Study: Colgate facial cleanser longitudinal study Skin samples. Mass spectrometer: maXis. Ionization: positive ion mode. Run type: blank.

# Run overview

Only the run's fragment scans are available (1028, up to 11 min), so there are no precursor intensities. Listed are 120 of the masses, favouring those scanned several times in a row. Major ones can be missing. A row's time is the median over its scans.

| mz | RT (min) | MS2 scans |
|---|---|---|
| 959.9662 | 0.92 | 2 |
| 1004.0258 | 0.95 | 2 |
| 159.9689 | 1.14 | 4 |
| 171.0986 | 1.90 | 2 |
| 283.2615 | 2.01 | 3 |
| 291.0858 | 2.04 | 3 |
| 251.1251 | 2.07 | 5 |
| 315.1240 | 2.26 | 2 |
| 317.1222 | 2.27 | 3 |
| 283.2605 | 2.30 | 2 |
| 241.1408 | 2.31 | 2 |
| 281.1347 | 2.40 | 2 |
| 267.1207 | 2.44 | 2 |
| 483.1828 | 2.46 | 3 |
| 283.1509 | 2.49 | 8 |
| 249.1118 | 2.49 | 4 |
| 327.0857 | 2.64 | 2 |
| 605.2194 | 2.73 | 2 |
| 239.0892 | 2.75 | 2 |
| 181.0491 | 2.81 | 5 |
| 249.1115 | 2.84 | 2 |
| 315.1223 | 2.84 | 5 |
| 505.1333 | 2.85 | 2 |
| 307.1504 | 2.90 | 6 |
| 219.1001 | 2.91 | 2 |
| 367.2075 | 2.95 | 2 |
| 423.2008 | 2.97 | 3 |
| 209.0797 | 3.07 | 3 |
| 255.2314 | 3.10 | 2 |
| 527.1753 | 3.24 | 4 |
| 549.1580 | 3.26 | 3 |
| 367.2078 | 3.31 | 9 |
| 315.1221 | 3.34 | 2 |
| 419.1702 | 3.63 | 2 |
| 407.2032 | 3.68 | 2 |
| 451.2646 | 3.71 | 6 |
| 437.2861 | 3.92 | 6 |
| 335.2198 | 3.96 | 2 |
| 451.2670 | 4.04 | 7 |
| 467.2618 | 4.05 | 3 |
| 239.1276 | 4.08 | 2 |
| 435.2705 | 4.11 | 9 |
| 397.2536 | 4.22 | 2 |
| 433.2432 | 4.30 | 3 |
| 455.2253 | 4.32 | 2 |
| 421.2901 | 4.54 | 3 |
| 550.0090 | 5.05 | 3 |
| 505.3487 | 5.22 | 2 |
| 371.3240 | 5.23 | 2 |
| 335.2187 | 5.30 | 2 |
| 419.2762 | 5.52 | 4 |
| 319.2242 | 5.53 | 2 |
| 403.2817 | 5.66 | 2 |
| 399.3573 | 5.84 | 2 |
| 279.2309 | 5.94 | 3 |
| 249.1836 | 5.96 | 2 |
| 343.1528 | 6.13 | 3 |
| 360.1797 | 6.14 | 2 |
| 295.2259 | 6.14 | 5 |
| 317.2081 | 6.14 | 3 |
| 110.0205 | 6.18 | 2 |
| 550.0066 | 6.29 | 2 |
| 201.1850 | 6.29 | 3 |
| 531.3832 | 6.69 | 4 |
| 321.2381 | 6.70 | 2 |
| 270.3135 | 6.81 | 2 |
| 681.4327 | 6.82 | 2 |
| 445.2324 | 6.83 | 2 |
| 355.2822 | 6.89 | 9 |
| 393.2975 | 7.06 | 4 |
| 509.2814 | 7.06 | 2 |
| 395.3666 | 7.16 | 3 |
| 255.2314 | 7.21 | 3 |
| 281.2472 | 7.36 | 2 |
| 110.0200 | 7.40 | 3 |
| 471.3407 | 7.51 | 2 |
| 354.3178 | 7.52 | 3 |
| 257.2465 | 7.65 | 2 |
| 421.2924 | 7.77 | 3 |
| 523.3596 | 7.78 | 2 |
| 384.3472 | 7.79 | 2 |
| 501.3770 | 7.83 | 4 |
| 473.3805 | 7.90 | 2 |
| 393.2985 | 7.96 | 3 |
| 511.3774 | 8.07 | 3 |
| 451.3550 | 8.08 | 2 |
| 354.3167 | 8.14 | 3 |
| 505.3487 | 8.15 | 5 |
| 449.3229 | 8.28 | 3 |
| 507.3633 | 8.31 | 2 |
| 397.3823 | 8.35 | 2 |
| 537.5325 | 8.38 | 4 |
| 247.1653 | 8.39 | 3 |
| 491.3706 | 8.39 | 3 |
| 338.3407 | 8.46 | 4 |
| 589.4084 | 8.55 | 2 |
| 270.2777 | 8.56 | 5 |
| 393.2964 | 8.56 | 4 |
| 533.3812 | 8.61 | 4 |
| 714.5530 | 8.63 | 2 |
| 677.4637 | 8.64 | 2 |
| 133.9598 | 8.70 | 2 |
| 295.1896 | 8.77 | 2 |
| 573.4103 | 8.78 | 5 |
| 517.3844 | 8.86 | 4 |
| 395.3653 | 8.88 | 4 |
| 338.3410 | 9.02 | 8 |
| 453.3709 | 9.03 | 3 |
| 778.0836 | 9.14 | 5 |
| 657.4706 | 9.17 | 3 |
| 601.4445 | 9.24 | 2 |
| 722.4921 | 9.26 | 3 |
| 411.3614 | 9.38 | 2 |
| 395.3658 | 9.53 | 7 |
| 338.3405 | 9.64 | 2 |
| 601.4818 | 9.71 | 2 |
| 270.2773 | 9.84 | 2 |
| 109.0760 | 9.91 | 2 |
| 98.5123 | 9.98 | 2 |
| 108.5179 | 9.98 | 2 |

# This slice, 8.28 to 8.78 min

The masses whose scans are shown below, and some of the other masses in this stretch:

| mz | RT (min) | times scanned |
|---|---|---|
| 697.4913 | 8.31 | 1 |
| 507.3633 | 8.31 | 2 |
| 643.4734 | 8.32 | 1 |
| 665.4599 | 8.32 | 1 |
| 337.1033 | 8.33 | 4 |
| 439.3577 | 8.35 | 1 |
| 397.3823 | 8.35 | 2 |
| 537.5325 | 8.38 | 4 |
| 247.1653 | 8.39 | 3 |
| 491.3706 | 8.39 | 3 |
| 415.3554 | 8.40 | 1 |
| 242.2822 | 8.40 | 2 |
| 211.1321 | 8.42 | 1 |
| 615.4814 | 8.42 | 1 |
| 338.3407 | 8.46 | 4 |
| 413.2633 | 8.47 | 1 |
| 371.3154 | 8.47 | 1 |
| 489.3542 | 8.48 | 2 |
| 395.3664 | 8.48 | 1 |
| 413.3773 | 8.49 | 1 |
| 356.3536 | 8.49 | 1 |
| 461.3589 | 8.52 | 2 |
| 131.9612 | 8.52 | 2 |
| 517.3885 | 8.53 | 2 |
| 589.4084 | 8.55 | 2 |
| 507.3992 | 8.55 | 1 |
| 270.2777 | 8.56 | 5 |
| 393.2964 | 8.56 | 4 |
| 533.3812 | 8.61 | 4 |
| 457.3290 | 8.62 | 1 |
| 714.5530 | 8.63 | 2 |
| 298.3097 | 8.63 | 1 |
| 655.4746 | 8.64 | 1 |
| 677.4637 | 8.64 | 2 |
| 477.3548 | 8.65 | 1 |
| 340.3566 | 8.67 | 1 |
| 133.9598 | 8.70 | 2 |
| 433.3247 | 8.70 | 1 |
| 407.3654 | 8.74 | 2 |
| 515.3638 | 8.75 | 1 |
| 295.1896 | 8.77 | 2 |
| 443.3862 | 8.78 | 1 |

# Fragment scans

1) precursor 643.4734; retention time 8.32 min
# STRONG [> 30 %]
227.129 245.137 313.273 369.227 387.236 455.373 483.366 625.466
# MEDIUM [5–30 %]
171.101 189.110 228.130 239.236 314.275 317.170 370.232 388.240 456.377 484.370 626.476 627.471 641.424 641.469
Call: Ion formula probably C36H67O9+.
Peaks: m/z 171.101 C9H15O3+; m/z 227.129 C12H19O4+; m/z 239.236 C16H31O+; m/z 245.137 C12H21O5+; m/z 313.273 C19H37O3+; m/z 369.227 C20H33O6+; m/z 387.236 C20H35O7+; m/z 455.373 C27H51O5+ loss of C9H16O4; m/z 483.366 C28H51O6+ loss of C8H16O3; m/z 625.466 C36H65O8+ loss of H2O

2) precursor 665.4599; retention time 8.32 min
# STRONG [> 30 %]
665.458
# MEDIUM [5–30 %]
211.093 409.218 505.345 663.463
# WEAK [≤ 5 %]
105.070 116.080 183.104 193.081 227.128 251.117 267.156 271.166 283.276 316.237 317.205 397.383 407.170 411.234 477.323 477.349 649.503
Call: The ion is C36H66NaO9+. Another ion of the same compound would help confirm this.

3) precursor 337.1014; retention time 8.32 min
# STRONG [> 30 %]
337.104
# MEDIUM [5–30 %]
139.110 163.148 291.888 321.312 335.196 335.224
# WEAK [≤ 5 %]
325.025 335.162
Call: Ion formula probably C18H18NaO5+. A better scan would help confirm this.

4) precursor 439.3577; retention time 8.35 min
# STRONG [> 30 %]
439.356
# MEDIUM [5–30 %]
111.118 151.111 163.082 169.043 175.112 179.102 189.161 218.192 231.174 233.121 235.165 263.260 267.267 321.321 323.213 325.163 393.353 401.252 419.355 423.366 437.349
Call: Ion formula probably C30H47O2+.

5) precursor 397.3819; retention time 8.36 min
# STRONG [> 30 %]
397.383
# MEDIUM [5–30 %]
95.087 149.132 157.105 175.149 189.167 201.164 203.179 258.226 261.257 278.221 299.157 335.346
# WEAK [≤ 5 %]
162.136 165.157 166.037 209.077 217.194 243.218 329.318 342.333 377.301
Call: The ion is C29H49+. A better scan would help confirm this.

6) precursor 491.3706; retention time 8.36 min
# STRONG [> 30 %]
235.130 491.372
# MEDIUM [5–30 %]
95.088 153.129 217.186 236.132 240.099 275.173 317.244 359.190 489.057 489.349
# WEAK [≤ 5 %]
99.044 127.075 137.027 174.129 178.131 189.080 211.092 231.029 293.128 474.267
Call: Ion formula probably C30H51O5+. A better scan would help confirm this.

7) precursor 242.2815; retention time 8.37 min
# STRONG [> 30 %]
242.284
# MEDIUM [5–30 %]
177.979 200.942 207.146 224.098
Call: Ion formula probably C16H36N+. A better scan would help confirm this.

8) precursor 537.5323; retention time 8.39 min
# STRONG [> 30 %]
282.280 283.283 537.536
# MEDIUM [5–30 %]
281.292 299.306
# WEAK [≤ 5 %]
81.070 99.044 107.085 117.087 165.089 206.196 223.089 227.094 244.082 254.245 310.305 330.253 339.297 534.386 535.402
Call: Tentatively N-[2-(hexadecanoylamino)ethyl]hexadecanamide, CCCCCCCCCCCCCCCC(=O)NCCNC(=O)CCCCCCCCCCCCCCC or a related isomer (C34H68N2O2, [M+H]+). Likely class: Fatty Acyls. A better scan would help confirm this.
Peaks: m/z 282.280 C18H36NO+; m/z 299.306 C18H39N2O+; m/z 537.536 C34H69N2O2+ (precursor)

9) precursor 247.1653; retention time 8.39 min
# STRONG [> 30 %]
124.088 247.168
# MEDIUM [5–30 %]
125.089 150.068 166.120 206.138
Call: The ion is C12H19N6+. A better scan would help confirm this. Much of the strong signal is not assigned to this ion.

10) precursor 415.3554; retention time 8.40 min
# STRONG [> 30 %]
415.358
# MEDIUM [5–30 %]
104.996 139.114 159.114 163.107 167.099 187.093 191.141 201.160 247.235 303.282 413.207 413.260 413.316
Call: Ion formula probably C28H47O2+. A better scan would help confirm this. Much of the strong signal is not assigned to this ion.

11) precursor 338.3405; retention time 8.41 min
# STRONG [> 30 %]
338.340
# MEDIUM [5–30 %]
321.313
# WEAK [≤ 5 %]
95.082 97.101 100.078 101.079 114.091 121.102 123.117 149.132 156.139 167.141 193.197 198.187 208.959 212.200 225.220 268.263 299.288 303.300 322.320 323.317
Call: Probably FA 22:1 amide, C22H43NO, as [M+H]+.
Peaks: m/z 97.101 C7H13+; m/z 114.091 C6H12NO+; m/z 121.102 C9H13+; m/z 123.117 C9H15+; m/z 149.132 C11H17+; m/z 212.200 C13H26NO+ loss of C9H18; m/z 225.220 C15H29O+ loss of C7H15N; m/z 268.263 C17H34NO+ loss of C5H10; m/z 321.313 C22H41O+ loss of NH3; m/z 338.340 C22H44NO+ (precursor)

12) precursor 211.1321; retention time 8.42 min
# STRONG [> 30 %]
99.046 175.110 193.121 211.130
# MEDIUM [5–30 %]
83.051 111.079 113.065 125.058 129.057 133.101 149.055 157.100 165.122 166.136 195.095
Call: Neutral losses: H2O to 193.121, 3 H2O to 157.100. By mass alone: 133.101 C10H13+.

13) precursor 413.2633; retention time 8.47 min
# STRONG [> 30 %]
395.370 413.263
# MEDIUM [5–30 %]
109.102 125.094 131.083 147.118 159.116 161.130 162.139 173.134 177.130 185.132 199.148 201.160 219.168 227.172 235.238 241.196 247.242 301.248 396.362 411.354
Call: Ion formula probably C24H38NaO4+. Likely class: Steroids and steroid derivatives.
Ranked candidates for C24H38O4 [M+Na]+: Apocholic acid, CC(CCC(=O)O)C1CCC2=C3CCC4CC(O)CCC4(C)C3CC(O)C21C, p=0.50; other, p=0.50
Peaks: m/z 109.102 C8H13+; m/z 125.094 C6H14NaO+; m/z 147.118 C11H15+; m/z 159.116 C12H15+; m/z 185.132 C14H17+; m/z 199.148 C15H19+; m/z 241.196 C18H25+ loss of C6H13NaO4; m/z 247.242 C18H31+ loss of C6H7NaO4; m/z 301.248 C19H34NaO+ loss of C5H4O3; m/z 413.263 C24H38NaO4+ (precursor)

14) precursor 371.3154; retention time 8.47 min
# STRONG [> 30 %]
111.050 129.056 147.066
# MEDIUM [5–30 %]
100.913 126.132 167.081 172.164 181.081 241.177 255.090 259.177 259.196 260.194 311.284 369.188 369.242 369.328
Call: The ion is C22H43O4+. Much of the strong signal is not assigned to this ion.

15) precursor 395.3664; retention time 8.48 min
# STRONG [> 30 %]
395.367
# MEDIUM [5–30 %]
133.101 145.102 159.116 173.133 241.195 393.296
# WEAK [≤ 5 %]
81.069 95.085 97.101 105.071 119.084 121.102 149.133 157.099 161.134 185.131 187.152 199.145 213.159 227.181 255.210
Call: Ion formula probably C29H47+. A better scan would help confirm this.
Peaks: m/z 81.069 C6H9+; m/z 95.085 C7H11+; m/z 97.101 C7H13+; m/z 105.071 C8H9+; m/z 119.084 C9H11+; m/z 121.102 C9H13+; m/z 133.101 C10H13+; m/z 145.102 C11H13+; m/z 149.133 C11H17+; m/z 159.116 C12H15+; m/z 173.133 C13H17+; m/z 185.131 C14H17+; m/z 241.195 C18H25+ loss of C11H22; m/z 255.210 C19H27+ loss of C10H20; m/z 395.367 C29H47+ (precursor)

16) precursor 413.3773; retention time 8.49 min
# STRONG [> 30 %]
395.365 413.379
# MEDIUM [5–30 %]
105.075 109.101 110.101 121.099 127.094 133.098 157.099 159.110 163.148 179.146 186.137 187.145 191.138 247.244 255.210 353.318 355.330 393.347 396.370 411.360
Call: The ion is C29H49O+.

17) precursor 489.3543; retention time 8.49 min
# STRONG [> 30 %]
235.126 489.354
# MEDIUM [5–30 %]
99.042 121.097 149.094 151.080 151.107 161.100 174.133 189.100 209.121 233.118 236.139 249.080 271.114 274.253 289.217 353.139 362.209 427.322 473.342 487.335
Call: Ion formula probably C30H49O5+. A better scan would help confirm this. Much of the strong signal is not assigned to this ion.

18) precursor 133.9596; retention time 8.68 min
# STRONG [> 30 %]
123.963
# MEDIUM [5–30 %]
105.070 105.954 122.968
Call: Likely inorganic or metal-containing ion. A better scan would help confirm this.

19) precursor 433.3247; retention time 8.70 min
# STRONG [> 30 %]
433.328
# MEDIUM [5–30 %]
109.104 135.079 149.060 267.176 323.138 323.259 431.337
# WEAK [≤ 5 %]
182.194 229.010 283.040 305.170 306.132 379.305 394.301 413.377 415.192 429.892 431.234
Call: Ion formula probably C25H46NaO4+. Another ion of the same compound would help confirm this.

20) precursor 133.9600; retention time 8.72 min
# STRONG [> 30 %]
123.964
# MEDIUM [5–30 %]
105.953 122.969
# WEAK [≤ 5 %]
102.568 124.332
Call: Likely inorganic or metal-containing ion. A better scan would help confirm this.

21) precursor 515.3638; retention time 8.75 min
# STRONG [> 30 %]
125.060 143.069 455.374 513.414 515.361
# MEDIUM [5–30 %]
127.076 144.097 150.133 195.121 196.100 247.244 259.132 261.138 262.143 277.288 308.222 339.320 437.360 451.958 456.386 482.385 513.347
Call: By mass alone: 127.076 C7H11O2+, 125.060 C7H9O2+.

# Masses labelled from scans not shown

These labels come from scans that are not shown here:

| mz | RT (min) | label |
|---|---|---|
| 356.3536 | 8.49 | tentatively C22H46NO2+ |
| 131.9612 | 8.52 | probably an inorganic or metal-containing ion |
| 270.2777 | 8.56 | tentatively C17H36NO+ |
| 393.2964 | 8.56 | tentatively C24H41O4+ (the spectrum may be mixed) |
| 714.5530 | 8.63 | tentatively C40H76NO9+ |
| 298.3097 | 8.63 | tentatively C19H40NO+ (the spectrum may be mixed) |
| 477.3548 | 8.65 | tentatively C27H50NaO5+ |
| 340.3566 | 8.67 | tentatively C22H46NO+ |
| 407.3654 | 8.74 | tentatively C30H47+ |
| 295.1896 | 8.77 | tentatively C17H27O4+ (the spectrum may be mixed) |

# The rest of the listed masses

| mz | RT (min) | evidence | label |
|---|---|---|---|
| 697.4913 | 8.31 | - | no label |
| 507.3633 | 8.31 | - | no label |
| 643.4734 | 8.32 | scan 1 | tentatively C36H67O9+ |
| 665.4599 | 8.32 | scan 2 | probably C36H66NaO9+ |
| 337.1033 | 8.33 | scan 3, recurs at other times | tentatively C18H18NaO5+ (perhaps background, or a peak's tail) |
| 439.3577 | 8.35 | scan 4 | tentatively C30H47O2+ |
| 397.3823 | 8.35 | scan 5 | probably C29H49+ |
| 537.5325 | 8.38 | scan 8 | tentatively N-[2-(hexadecanoylamino)ethyl]hexadecanamide or an isomer, C34H68N2O2 [M+H]+, usually a lab contaminant |
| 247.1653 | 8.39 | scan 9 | probably C12H19N6+ (the spectrum may be mixed) |
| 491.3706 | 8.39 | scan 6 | tentatively C30H51O5+ |
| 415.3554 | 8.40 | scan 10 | tentatively C28H47O2+ (the spectrum may be mixed) |
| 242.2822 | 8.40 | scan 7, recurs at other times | tentatively C16H36N+ (perhaps background, or a peak's tail) |
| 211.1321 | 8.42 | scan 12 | no label |
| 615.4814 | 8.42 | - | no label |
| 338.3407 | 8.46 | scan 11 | likely FA 22:1 amide, C22H43NO [M+H]+, usually a lab contaminant |
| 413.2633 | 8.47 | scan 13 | tentatively C24H38NaO4+ |
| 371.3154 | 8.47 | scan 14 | probably C22H43O4+ (the spectrum may be mixed) |
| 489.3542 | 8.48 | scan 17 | tentatively C30H49O5+ (the spectrum may be mixed) |
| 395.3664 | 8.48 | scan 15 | tentatively C29H47+ |
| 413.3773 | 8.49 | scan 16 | probably C29H49O+ |
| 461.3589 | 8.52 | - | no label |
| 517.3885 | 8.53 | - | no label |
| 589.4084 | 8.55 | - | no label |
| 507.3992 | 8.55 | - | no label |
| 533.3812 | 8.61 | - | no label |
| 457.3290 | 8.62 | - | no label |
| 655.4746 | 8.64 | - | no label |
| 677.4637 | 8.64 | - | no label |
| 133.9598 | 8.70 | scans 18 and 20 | probably an inorganic or metal-containing ion |
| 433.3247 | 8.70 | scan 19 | tentatively C25H46NaO4+ |
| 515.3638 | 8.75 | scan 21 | no label |
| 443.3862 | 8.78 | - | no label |